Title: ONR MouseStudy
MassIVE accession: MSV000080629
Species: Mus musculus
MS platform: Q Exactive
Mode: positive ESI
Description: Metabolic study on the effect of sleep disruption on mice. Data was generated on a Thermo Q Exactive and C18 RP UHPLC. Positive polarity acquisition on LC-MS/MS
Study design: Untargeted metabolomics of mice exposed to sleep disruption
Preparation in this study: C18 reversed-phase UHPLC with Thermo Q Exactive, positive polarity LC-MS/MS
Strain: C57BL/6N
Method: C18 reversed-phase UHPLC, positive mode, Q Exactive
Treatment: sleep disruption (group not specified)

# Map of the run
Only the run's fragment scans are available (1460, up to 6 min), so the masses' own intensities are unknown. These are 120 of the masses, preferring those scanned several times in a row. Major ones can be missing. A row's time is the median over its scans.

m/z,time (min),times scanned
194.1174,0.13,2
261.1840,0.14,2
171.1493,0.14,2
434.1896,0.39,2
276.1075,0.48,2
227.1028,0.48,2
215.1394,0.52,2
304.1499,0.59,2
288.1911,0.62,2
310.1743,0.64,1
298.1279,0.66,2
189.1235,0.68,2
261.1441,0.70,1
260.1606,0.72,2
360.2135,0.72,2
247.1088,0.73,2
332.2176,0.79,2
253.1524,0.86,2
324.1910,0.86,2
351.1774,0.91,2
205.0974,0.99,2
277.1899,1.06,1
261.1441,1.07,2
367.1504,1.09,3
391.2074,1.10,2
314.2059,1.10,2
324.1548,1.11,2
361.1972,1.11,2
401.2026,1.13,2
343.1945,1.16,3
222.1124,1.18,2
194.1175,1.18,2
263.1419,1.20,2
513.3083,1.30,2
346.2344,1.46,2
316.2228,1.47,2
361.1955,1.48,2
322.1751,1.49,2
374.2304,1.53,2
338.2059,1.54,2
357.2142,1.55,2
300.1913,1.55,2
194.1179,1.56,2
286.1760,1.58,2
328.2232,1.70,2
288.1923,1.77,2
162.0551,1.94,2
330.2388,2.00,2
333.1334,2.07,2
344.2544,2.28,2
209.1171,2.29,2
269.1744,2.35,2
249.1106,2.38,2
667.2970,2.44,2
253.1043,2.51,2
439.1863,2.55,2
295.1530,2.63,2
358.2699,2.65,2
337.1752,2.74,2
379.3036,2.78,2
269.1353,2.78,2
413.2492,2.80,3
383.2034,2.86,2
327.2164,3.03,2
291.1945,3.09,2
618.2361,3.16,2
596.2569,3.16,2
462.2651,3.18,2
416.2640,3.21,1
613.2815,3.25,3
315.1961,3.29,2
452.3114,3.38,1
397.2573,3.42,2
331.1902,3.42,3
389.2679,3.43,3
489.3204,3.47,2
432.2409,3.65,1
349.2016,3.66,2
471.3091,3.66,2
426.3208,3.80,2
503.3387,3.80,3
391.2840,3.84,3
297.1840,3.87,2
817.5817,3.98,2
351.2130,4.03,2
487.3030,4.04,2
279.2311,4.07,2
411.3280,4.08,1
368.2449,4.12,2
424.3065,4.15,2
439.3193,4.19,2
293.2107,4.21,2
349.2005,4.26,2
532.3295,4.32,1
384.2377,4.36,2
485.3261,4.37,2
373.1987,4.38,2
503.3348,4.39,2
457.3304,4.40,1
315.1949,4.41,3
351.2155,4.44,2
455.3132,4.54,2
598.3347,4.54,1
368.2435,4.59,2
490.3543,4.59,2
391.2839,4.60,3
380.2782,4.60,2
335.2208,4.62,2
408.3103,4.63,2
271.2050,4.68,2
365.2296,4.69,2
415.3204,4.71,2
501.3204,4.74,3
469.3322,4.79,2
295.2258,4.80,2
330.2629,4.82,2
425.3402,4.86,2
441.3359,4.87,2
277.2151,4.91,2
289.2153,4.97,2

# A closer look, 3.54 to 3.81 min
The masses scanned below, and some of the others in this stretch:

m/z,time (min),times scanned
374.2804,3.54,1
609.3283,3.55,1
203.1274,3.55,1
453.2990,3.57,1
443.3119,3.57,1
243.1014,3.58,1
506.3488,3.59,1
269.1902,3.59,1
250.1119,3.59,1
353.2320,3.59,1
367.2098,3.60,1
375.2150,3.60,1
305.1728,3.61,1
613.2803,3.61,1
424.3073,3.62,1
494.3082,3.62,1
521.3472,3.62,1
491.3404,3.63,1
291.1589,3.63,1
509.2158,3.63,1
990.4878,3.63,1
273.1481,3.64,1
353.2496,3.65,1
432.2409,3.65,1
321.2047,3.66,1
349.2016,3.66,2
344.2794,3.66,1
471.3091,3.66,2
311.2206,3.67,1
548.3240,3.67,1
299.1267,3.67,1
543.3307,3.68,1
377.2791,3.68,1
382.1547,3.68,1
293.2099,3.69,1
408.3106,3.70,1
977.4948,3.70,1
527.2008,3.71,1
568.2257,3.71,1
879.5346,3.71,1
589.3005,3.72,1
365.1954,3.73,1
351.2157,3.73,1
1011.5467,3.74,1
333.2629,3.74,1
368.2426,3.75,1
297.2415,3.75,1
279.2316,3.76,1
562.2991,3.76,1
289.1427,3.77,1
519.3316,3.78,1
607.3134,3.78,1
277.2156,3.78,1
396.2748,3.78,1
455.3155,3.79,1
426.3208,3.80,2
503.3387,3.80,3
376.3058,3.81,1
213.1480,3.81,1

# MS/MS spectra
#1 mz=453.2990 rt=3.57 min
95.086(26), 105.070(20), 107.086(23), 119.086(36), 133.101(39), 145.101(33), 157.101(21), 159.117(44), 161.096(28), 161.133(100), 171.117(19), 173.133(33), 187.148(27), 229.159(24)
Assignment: The ion is C29H41O4+. Confidence 0.92.
Annotated peaks: 95.086: C7H11+; 105.070: C8H9+; 107.086: C8H11+; 119.086: C9H11+; 145.101: C11H13+; 157.101: C12H13+; 159.117: C12H15+; 161.096: C11H13O+; 161.133: C12H17+; 171.117: C13H15+; 173.133: C13H17+; 187.148: C14H19+; 229.159: C16H21O+

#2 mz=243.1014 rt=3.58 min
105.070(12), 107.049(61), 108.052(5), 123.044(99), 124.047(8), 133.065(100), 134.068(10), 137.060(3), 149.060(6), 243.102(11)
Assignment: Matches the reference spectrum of Equol. Formula C15H14O3, ion [M+H]+, structure Oc1ccc(C2COc3cc(O)ccc3C2)cc1.
Annotated peaks: 105.070: C8H9+; 107.049: C7H7O+ hydroxybenzyl; 123.044: C7H7O2+; 133.065: C9H9O+; 137.060: C8H9O2+; 149.060: C9H9O2+ (piece *C1COc2cc(O)ccc2C1); 243.102: C15H15O3+ precursor

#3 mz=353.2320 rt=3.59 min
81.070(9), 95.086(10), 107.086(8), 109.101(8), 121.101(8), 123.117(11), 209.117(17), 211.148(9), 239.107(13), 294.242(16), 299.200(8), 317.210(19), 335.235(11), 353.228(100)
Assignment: Mass differences fit 2 H2O to 317.210, 3 H2O to 299.200. Small ions: 123.117 C9H15+, 109.101 C8H13+, 107.086 C8H11+, 95.086 C7H11+, 81.070 C6H9+.

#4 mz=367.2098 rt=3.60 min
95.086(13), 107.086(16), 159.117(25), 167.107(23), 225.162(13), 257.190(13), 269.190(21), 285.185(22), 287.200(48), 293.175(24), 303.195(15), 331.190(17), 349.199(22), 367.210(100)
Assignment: Ion C20H31O6+, likely [M+H]+ of C20H30O6; structure open. Confidence 0.78.
Annotated peaks: 95.086: C7H11+; 107.086: C8H11+; 159.117: C12H15+; 167.107: C10H15O2+; 257.190: C18H25O+; 269.190: C19H25O+; 285.185: C19H25O2+; 287.200: C19H27O2+ loss of CH4O4; 293.175: C17H25O4+ loss of C3H6O2; 303.195: C19H27O3+ loss of CH2O2 + H2O; 331.190: C20H27O4+ loss of 2 H2O; 349.199: C20H29O5+ loss of H2O; 367.210: C20H31O6+ precursor

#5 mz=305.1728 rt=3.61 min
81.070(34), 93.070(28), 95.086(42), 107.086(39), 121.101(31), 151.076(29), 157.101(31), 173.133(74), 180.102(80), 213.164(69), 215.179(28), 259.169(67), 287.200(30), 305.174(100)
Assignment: Tentative composition C18H25O4+. Confidence 0.79.
Annotated peaks: 81.070: C6H9+; 93.070: C7H9+; 95.086: C7H11+; 107.086: C8H11+; 151.076: C9H11O2+; 157.101: C12H13+; 173.133: C13H17+; 213.164: C16H21+ loss of C2H4O4; 215.179: C16H23+ loss of C2H2O4; 259.169: C17H23O2+ loss of CH2O2; 305.174: C18H25O4+ precursor

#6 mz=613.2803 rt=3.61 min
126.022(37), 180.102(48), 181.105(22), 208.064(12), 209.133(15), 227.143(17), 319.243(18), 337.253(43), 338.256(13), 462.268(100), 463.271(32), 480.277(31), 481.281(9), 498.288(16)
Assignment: [M+NH4]+ of C26H45NO10S2; a weak lead is 3-Sulfocholyltaurine, CC(CCC(=O)NCCS(=O)(=O)O)C1CCC2C3C(O)CC4CC(OS(=O)(=O)O)CCC4(C)C3CC(O)C12C or something close to it. Confidence 0.52.
Possible structures for C26H45NO10S2 [M+NH4]+ (probability): 3-Sulfocholyltaurine, CC(CCC(=O)NCCS(=O)(=O)O)C1CCC2C3C(O)CC4CC(OS(=O)(=O)O)CCC4(C)C3CC(O)C12C 28%; CC(CCC(=O)NCCS(=O)(=O)O)C1CCC2C3C(OS(=O)(=O)O)CC4CC(O)CCC4(C)C3CC(O)C12C 14%; CC(CCC(=O)NCCS(=O)(=O)O)C1CCC2C3C(O)CC4CC(O)CCC4(C)C3CC(OS(=O)(=O)O)C12C (in silico) 3%; none of these 55%
Annotated peaks: 126.022: C2H8NO3S+; 180.102: C10H14NO2+; 208.064: C7H14NO4S+; 227.143: C16H19O+; 462.268: C22H40NO9+; 480.277: C22H42NO10+

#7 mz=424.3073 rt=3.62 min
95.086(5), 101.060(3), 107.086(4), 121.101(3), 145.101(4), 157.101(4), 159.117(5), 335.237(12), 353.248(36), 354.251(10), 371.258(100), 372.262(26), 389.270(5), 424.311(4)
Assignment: [M+NH4]+ of C24H38O5; a weak lead is CC(CCC(=O)O)C1CCC2C3C(=O)C(O)C4CC(O)CCC4(C)C3CCC12C or something close to it. Confidence 0.69. Class: Steroids and steroid derivatives. A better scan would help confirm this.
Possible structures for C24H38O5 [M+NH4]+ (probability): CC(CCC(=O)O)C1CCC2C3C(=O)C(O)C4CC(O)CCC4(C)C3CCC12C 13%; none of these 87%
Annotated peaks: 95.086: C7H11+; 107.086: C8H11+; 145.101: C11H13+; 159.117: C12H15+; 335.237: C24H31O+; 353.248: C24H33O2+; 371.258: C24H35O3+ loss of 2 H2O + NH3; 389.270: C24H37O4+ loss of H2O + NH3; 424.311: C24H42NO5+ precursor

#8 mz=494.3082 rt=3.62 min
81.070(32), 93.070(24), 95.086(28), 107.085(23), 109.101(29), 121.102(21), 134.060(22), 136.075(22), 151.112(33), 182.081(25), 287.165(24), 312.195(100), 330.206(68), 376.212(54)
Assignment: The ion is C25H45NNaO7+. This ion alone may not settle the call. Confidence 0.91.
Annotated peaks: 81.070: C6H9+; 93.070: C7H9+; 95.086: C7H11+; 107.085: C8H11+; 109.101: C8H13+; 134.060: C8H8NO+; 136.075: C8H10NO+; 151.112: C10H15O+; 182.081: C9H12NO3+

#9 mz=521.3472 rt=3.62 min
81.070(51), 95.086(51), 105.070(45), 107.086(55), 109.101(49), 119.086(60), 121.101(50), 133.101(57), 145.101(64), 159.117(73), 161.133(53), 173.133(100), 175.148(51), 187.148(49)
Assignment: Small ions: 173.133 C13H17+, 161.133 C12H17+, 159.117 C12H15+, 145.101 C11H13+, 119.086 C9H11+, 109.101 C8H13+, 107.086 C8H11+, 105.070 C8H9+, 95.086 C7H11+, 81.070 C6H9+. Tentative formulas, best first: C31H45N4O3+ 0.12.

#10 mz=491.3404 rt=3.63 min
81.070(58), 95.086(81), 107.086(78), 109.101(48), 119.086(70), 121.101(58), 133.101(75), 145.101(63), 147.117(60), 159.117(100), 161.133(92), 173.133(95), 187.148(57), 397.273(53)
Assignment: The ion is C29H47O6+. Confidence 0.99.
Annotated peaks: 81.070: C6H9+; 95.086: C7H11+; 107.086: C8H11+; 109.101: C8H13+; 119.086: C9H11+; 145.101: C11H13+; 147.117: C11H15+; 159.117: C12H15+; 161.133: C12H17+; 173.133: C13H17+; 187.148: C14H19+; 397.273: C26H37O3+

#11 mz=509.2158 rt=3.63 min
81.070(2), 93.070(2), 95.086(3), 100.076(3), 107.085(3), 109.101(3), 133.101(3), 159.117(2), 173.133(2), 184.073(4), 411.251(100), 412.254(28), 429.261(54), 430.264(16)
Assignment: Ion C24H38NaO8S+, likely [M+Na]+ of C24H38O8S; structure open. Confidence 0.97.
Possible structures for C24H38O8S [M+Na]+ (probability): CC(CCC(=O)O)C1CCC2C3C(O)CC4CC(OS(=O)(=O)O)CCC4(C)C3CC(=O)C12C (in silico) 13%; CC(CCC(=O)O)C1CCC2C3C(OS(=O)(=O)O)CC4CC(=O)CCC4(C)C3CC(O)C12C 13%; CC(CCC(=O)O)C1CCC2C3C(=O)CC4CC(O)CCC4(C)C3CC(OS(=O)(=O)O)C12C (in silico) 3%; none of these 71%
Annotated peaks: 411.251: C24H36NaO4+ loss of H2O4S; 429.261: C24H38NaO5+ loss of SO3

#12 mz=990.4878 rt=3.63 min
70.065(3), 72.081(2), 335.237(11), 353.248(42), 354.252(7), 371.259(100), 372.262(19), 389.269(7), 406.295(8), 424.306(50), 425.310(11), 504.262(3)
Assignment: The ion is C48H80NO16S2+. This ion alone may not settle the call. Confidence 0.96.
Annotated peaks: 335.237: C24H31O+; 353.248: C24H33O2+; 371.259: C24H35O3+; 389.269: C24H37O4+; 406.295: C24H40NO4+

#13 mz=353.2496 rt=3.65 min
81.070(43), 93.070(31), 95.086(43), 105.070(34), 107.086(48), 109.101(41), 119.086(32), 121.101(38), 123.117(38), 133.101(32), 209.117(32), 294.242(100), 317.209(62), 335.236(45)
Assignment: Tentative composition C24H33O2+. A better scan would help confirm this. Confidence 0.77.
Annotated peaks: 81.070: C6H9+; 93.070: C7H9+; 95.086: C7H11+; 105.070: C8H9+; 107.086: C8H11+; 109.101: C8H13+; 119.086: C9H11+; 123.117: C9H15+; 335.236: C24H31O+ loss of H2O

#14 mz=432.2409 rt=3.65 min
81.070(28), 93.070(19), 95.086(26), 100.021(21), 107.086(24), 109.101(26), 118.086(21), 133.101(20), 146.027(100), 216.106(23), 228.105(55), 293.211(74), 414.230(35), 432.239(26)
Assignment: Ion C21H38NO6S+, likely [M+H]+ of C21H37NO6S; structure open. Confidence 0.73.
Annotated peaks: 81.070: C6H9+; 93.070: C7H9+; 95.086: C7H11+; 100.021: C4H6NS+; 107.086: C8H11+; 109.101: C8H13+; 118.086: C5H12NO2+; 146.027: C5H8NO2S+; 216.106: C10H18NO2S+; 228.105: C11H18NO2S+; 293.211: C18H29O3+; 414.230: C21H36NO5S+ loss of H2O; 432.239: C21H38NO6S+ precursor

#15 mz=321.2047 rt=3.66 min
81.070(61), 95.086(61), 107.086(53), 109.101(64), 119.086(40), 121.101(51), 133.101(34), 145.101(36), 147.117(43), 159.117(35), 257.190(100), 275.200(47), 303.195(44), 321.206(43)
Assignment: Tentative composition C17H30NaO4+. Confidence 0.59.
Annotated peaks: 81.070: C6H9+; 95.086: C7H11+; 107.086: C8H11+; 109.101: C8H13+; 119.086: C9H11+; 145.101: C11H13+; 147.117: C11H15+; 159.117: C12H15+; 303.195: C17H28NaO3+ loss of H2O; 321.206: C17H30NaO4+ precursor

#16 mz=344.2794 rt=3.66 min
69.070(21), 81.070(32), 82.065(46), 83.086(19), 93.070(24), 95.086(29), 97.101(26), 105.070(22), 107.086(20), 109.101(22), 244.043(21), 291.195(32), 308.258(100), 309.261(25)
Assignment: The ion is C19H38NO4+. Confidence 0.98.
Annotated peaks: 69.070: C5H9+; 81.070: C6H9+; 82.065: C5H8N+; 83.086: C6H11+; 93.070: C7H9+; 95.086: C7H11+; 97.101: C7H13+; 105.070: C8H9+; 107.086: C8H11+; 109.101: C8H13+; 308.258: C19H34NO2+ loss of 2 H2O

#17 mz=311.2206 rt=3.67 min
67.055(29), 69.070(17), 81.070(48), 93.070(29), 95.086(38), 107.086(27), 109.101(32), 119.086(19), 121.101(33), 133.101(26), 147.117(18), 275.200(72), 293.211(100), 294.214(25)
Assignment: The ion is C18H31O4+. Confidence 1.00.
Annotated peaks: 67.055: C5H7+; 69.070: C5H9+; 81.070: C6H9+; 93.070: C7H9+; 95.086: C7H11+; 107.086: C8H11+; 109.101: C8H13+; 119.086: C9H11+; 147.117: C11H15+; 275.200: C18H27O2+ loss of 2 H2O; 293.211: C18H29O3+ loss of H2O

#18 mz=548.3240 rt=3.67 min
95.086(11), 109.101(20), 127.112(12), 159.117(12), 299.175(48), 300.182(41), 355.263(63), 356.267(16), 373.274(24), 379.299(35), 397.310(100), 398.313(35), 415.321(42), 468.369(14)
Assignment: Tentative composition C27H50NO8S+.

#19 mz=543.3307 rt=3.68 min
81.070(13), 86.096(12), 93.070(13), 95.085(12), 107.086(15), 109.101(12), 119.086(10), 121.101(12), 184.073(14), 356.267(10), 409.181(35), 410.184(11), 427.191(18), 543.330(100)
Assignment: Small ions: 119.086 C9H11+, 109.101 C8H13+, 107.086 C8H11+, 95.085 C7H11+, 93.070 C7H9+, 86.096 C5H12N+, 81.070 C6H9+.

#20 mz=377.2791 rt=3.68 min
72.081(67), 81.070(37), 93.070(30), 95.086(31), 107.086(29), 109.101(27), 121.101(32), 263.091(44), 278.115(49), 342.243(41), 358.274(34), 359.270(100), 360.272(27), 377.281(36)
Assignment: Ion C22H37N2O3+, likely [M+H]+ of C22H36N2O3; structure open. A better scan would help confirm this. Confidence 0.86.
Annotated peaks: 72.081: C4H10N+; 81.070: C6H9+; 93.070: C7H9+; 95.086: C7H11+; 107.086: C8H11+; 109.101: C8H13+; 342.243: C22H32NO2+ loss of H2O + NH3; 359.270: C22H35N2O2+ loss of H2O; 377.281: C22H37N2O3+ precursor

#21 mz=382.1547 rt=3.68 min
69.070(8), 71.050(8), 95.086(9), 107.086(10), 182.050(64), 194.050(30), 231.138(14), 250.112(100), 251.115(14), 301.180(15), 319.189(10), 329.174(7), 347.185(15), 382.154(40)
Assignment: Tentatively CSc1nc(NCC=C(C)C)c2ncn(C3OC(CO)C(O)C3O)c2n1 (C16H23N5O4S, [M+H]+). Confidence 0.69.
Possible structures for C16H23N5O4S [M+H]+ (probability): CSc1nc(NCC=C(C)C)c2ncn(C3OC(CO)C(O)C3O)c2n1 69%; none of these 31%
Annotated peaks: 69.070: C5H9+; 71.050: C4H7O+; 95.086: C7H11+; 107.086: C8H11+; 182.050: C6H8N5S+; 194.050: C7H8N5S+; 250.112: C11H16N5S+; 382.154: C16H24N5O4S+ precursor

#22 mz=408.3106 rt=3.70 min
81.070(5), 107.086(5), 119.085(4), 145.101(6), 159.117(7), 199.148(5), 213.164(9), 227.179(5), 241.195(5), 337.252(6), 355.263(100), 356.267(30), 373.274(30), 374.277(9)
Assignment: [M+NH4]+ of C24H38O4; a weak lead is 7alpha-hydroxy-3-oxo-5beta-cholan-24-oate, CC(CCC(=O)O)C1CCC2C3C(O)CC4CC(=O)CCC4(C)C3CCC12C or something close to it. Confidence 0.69.
Annotated peaks: 81.070: C6H9+; 107.086: C8H11+; 119.085: C9H11+; 145.101: C11H13+; 159.117: C12H15+; 199.148: C15H19+; 213.164: C16H21+; 337.252: C24H33O+; 355.263: C24H35O2+ loss of 2 H2O + NH3; 373.274: C24H37O3+ loss of H2O + NH3

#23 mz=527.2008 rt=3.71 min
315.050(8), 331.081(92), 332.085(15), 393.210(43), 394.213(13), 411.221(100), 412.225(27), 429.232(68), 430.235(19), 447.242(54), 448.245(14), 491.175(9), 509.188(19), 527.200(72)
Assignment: Mass differences fit H2O to 509.188.

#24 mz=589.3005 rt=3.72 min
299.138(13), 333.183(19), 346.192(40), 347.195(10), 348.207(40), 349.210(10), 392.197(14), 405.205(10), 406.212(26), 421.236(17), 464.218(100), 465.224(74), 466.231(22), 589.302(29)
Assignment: Ion C33H41N4O6+, likely [M+H]+ of C33H40N4O6; structure open. Confidence 0.83.
Possible structures for C33H40N4O6 [M+H]+ (probability): CC=C1C(=CC2=NC(=Cc3[nH]c(CC4NC(=O)C(CC)=C4C)c(C)c3CCC(=O)O)C(CCC(=O)O)=C2C)NC(=O)C1C (in silico) 10%; none of these 90%
Annotated peaks: 299.138: C17H19N2O3+; 346.192: C22H24N3O+; 348.207: C22H26N3O+; 392.197: C23H26N3O3+; 405.205: C26H29O4+; 406.212: C24H28N3O3+; 464.218: C26H30N3O5+; 465.224: C26H31N3O5+•; 466.231: C26H32N3O5+; 589.302: C33H41N4O6+ precursor

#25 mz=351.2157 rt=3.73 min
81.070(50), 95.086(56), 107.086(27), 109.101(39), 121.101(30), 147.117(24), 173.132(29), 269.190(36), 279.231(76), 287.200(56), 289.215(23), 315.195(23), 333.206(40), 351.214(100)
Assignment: Ion C20H31O5+, likely [M+H]+ of C20H30O5; structure open. A better scan would help confirm this. Confidence 0.73.
Possible structures for C20H30O5 [M+H]+ (probability): CC(C)C1(OO)C=C2C(=O)CC3C(C)(C(=O)O)CCCC3(C)C2CC1 19%; CC(C)C12CCC3(OO1)C(=CCC1C(C)(C(=O)O)CCCC13C)C2O 5%; CC1(C(=O)O)CCCC2(C)C1CCC1=CC3(C(C)(C)O)CCC12OO3 3%; CC(C)C12C=C3C(O)CC4C(C)(C(=O)O)CCCC4(C)C3(CC1)OO2 3%; none of these 70%
Annotated peaks: 81.070: C6H9+; 95.086: C7H11+; 107.086: C8H11+; 109.101: C8H13+; 147.117: C11H15+; 173.132: C13H17+; 269.190: C19H25O+; 279.231: C18H31O2+ loss of C2O3; 287.200: C19H27O2+ loss of CH2O2 + H2O; 289.215: C19H29O2+ loss of CH2O3; 315.195: C20H27O3+ loss of 2 H2O; 333.206: C20H29O4+ loss of H2O; 351.214: C20H31O5+ precursor

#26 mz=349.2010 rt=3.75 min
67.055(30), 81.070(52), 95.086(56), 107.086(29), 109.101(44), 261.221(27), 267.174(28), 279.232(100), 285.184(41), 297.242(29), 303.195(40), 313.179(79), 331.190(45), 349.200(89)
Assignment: Elutes with scan 4, and the two masses fit one molecule, C20H30O6, as [M+H]+ there and [M+H-H2O]+ here. The ion is then C20H29O5+.
Possible structures for C20H28O5 [M+H]+ (probability): Gibberellin A53, C=C1CC23CC1(O)CCC2C1(C)CCCC(C)(C(=O)O)C1C3C(=O)O 19%; Gibberellin A112, C=C1CC23CC1C(O)CC2C1(C)CCCC(C)(C(=O)O)C1C3C(=O)O 6%; Gibberellin A14, C=C1CC23CC1CCC2C1(C)CCC(O)C(C)(C(=O)O)C1C3C(=O)O 4%; none of these 71%
Annotated peaks: 67.055: C5H7+; 81.070: C6H9+; 95.086: C7H11+; 107.086: C8H11+; 109.101: C8H13+; 261.221: C18H29O+ loss of C2O4; 267.174: C19H23O+; 285.184: C19H25O2+ loss of CH2O2 + H2O; 303.195: C19H27O3+ loss of CH2O2; 313.179: C20H25O3+ loss of 2 H2O; 331.190: C20H27O4+ loss of H2O; 349.200: C20H29O5+ precursor

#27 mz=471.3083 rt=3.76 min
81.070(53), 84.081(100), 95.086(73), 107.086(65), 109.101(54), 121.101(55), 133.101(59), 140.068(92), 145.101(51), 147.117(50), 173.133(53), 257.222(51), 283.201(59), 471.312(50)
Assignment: Small ions: 173.133 C13H17+, 147.117 C11H15+, 145.101 C11H13+, 109.101 C8H13+, 107.086 C8H11+, 95.086 C7H11+, 84.081 C5H10N+, 81.070 C6H9+. Commonly read as 84.081 (lysine or pipecolate immonium), though other structures fit.

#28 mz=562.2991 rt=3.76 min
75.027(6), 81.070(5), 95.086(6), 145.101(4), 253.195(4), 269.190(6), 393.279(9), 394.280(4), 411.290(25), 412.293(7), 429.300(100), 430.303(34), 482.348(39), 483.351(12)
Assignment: Tentative composition C27H48NO9S+.

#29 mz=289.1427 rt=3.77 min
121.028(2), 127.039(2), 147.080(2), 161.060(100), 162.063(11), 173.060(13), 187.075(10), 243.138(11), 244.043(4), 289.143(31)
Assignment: Tentatively CC1(C(=O)O)CCCC2(C)c3ccc(O)cc3C(=O)CC12 (C17H20O4, [M+H]+). Confidence 0.66.
Possible structures for C17H20O4 [M+H]+ (probability): CC1(C(=O)O)CCCC2(C)c3ccc(O)cc3C(=O)CC12 66%; CC1(C(=O)O)CCCC2(C)c3cc(O)ccc3C(=O)CC12 (in silico) 3%; none of these 31%
Annotated peaks: 161.060: C10H9O2+; 173.060: C11H9O2+; 187.075: C12H11O2+; 243.138: C16H19O2+ loss of CH2O2; 289.143: C17H21O4+ precursor

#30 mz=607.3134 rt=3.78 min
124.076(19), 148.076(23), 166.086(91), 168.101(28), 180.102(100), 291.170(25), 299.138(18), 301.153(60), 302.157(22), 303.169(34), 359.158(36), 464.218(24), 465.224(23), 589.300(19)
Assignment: Ion C33H43N4O7+, likely [M+H]+ of C33H42N4O7; structure open. Confidence 0.87.
Annotated peaks: 124.076: C7H10NO+; 148.076: C9H10NO+; 166.086: C9H12NO2+; 168.101: C9H14NO2+; 180.102: C10H14NO2+; 291.170: C16H23N2O3+; 299.138: C17H19N2O3+; 301.153: C17H21N2O3+; 303.169: C17H23N2O3+; 464.218: C26H30N3O5+; 465.224: C26H31N3O5+•; 589.300: C33H41N4O6+ loss of H2O

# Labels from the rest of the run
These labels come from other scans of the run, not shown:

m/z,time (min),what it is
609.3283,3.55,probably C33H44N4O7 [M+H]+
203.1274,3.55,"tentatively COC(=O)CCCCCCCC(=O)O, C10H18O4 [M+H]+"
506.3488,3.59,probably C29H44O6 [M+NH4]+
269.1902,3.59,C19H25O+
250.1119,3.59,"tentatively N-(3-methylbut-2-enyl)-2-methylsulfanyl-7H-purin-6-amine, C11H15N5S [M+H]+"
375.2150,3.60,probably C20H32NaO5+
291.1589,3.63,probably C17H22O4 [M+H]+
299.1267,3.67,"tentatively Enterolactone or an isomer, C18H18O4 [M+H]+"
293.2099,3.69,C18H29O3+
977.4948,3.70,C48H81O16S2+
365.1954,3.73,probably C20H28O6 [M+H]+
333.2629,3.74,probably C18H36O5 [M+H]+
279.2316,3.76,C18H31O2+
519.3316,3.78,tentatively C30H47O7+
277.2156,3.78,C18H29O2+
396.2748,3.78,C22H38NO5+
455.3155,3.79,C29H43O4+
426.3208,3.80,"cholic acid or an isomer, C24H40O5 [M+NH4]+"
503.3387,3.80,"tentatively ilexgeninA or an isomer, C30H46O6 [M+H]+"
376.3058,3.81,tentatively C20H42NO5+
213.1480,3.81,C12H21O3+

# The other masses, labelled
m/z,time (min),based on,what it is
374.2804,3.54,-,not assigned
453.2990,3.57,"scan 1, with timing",probably [M+H-2H2O]+ of the molecule that gives 506.3488 (C29H44O6)
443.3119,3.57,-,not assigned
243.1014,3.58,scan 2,"putatively Equol, C15H14O3 [M+H]+"
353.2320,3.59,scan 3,not assigned
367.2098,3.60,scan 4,probably C20H30O6 [M+H]+
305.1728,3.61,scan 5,tentatively C18H25O4+
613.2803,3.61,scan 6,"tentatively 3-Sulfocholyltaurine or an isomer, C26H45NO10S2 [M+NH4]+"
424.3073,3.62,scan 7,"tentatively CC(CCC(=O)O)C1CCC2C3C(=O)C(O)C4CC(O)CCC4(C)C3CCC12C or an isomer, C24H38O5 [M+NH4]+"
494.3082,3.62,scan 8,probably C25H45NNaO7+
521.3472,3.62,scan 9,not assigned
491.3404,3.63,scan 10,C29H47O6+
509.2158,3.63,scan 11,probably C24H38O8S [M+Na]+
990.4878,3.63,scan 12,probably C48H80NO16S2+
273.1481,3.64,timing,probably [M+H-H2O]+ of the molecule that gives 291.1589 (C17H22O4)
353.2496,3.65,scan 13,tentatively C24H33O2+
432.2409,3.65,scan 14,probably C21H37NO6S [M+H]+
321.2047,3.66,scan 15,tentatively C17H30NaO4+
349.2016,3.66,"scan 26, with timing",probably [M+H-H2O]+ of the molecule that gives 367.2098 (C20H30O6)
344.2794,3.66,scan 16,C19H38NO4+
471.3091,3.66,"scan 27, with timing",probably [M+H-H2O]+ of the molecule that gives 506.3488 (C29H44O6)
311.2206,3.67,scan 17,C18H31O4+
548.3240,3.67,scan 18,tentatively C27H50NO8S+
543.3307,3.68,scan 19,not assigned
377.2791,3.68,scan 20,probably C22H36N2O3 [M+H]+
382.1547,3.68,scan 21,"tentatively CSc1nc(NCC=C(C)C)c2ncn(C3OC(CO)C(O)C3O)c2n1, C16H23N5O4S [M+H]+"
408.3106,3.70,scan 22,"tentatively 7alpha-hydroxy-3-oxo-5beta-cholan-24-oate or an isomer, C24H38O4 [M+NH4]+"
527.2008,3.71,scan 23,not assigned
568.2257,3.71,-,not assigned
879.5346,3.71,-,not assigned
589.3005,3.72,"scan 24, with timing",probably [M+H-H2O]+ of the molecule that gives 607.3134 (C33H42N4O7)
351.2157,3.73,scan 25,probably C20H30O5 [M+H]+
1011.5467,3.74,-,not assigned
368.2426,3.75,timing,probably [M+NH4]+ of the molecule that gives 351.2157 (C20H30O5)
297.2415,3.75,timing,probably [M+H-2H2O]+ of the molecule that gives 333.2629 (C18H36O5)
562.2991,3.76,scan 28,tentatively C27H48NO9S+
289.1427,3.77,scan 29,"tentatively CC1(C(=O)O)CCCC2(C)c3ccc(O)cc3C(=O)CC12, C17H20O4 [M+H]+"
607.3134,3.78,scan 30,probably C33H42N4O7 [M+H]+

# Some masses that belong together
- At 3.59 min, 3 masses probably come from one molecule, C29H44O6: 506.3488 [M+NH4]+, 471.3091 [M+H-H2O]+ and 453.2990 [M+H-2H2O]+.
- At 3.60 min, 2 masses probably come from one molecule, C20H30O6: 367.2098 [M+H]+ and 349.2016 [M+H-H2O]+.
- At 3.63 min, 2 masses probably come from one molecule, C17H22O4: 291.1589 [M+H]+ and 273.1481 [M+H-H2O]+.
- At 3.73 min, 2 masses probably come from one molecule, C20H30O5: 351.2157 [M+H]+ and 368.2426 [M+NH4]+.
- At 3.74 min, 2 masses probably come from one molecule, C18H36O5: 333.2629 [M+H]+ and 297.2415 [M+H-2H2O]+.
- At 3.78 min, 2 masses probably come from one molecule, C33H42N4O7: 607.3134 [M+H]+ and 589.3005 [M+H-H2O]+.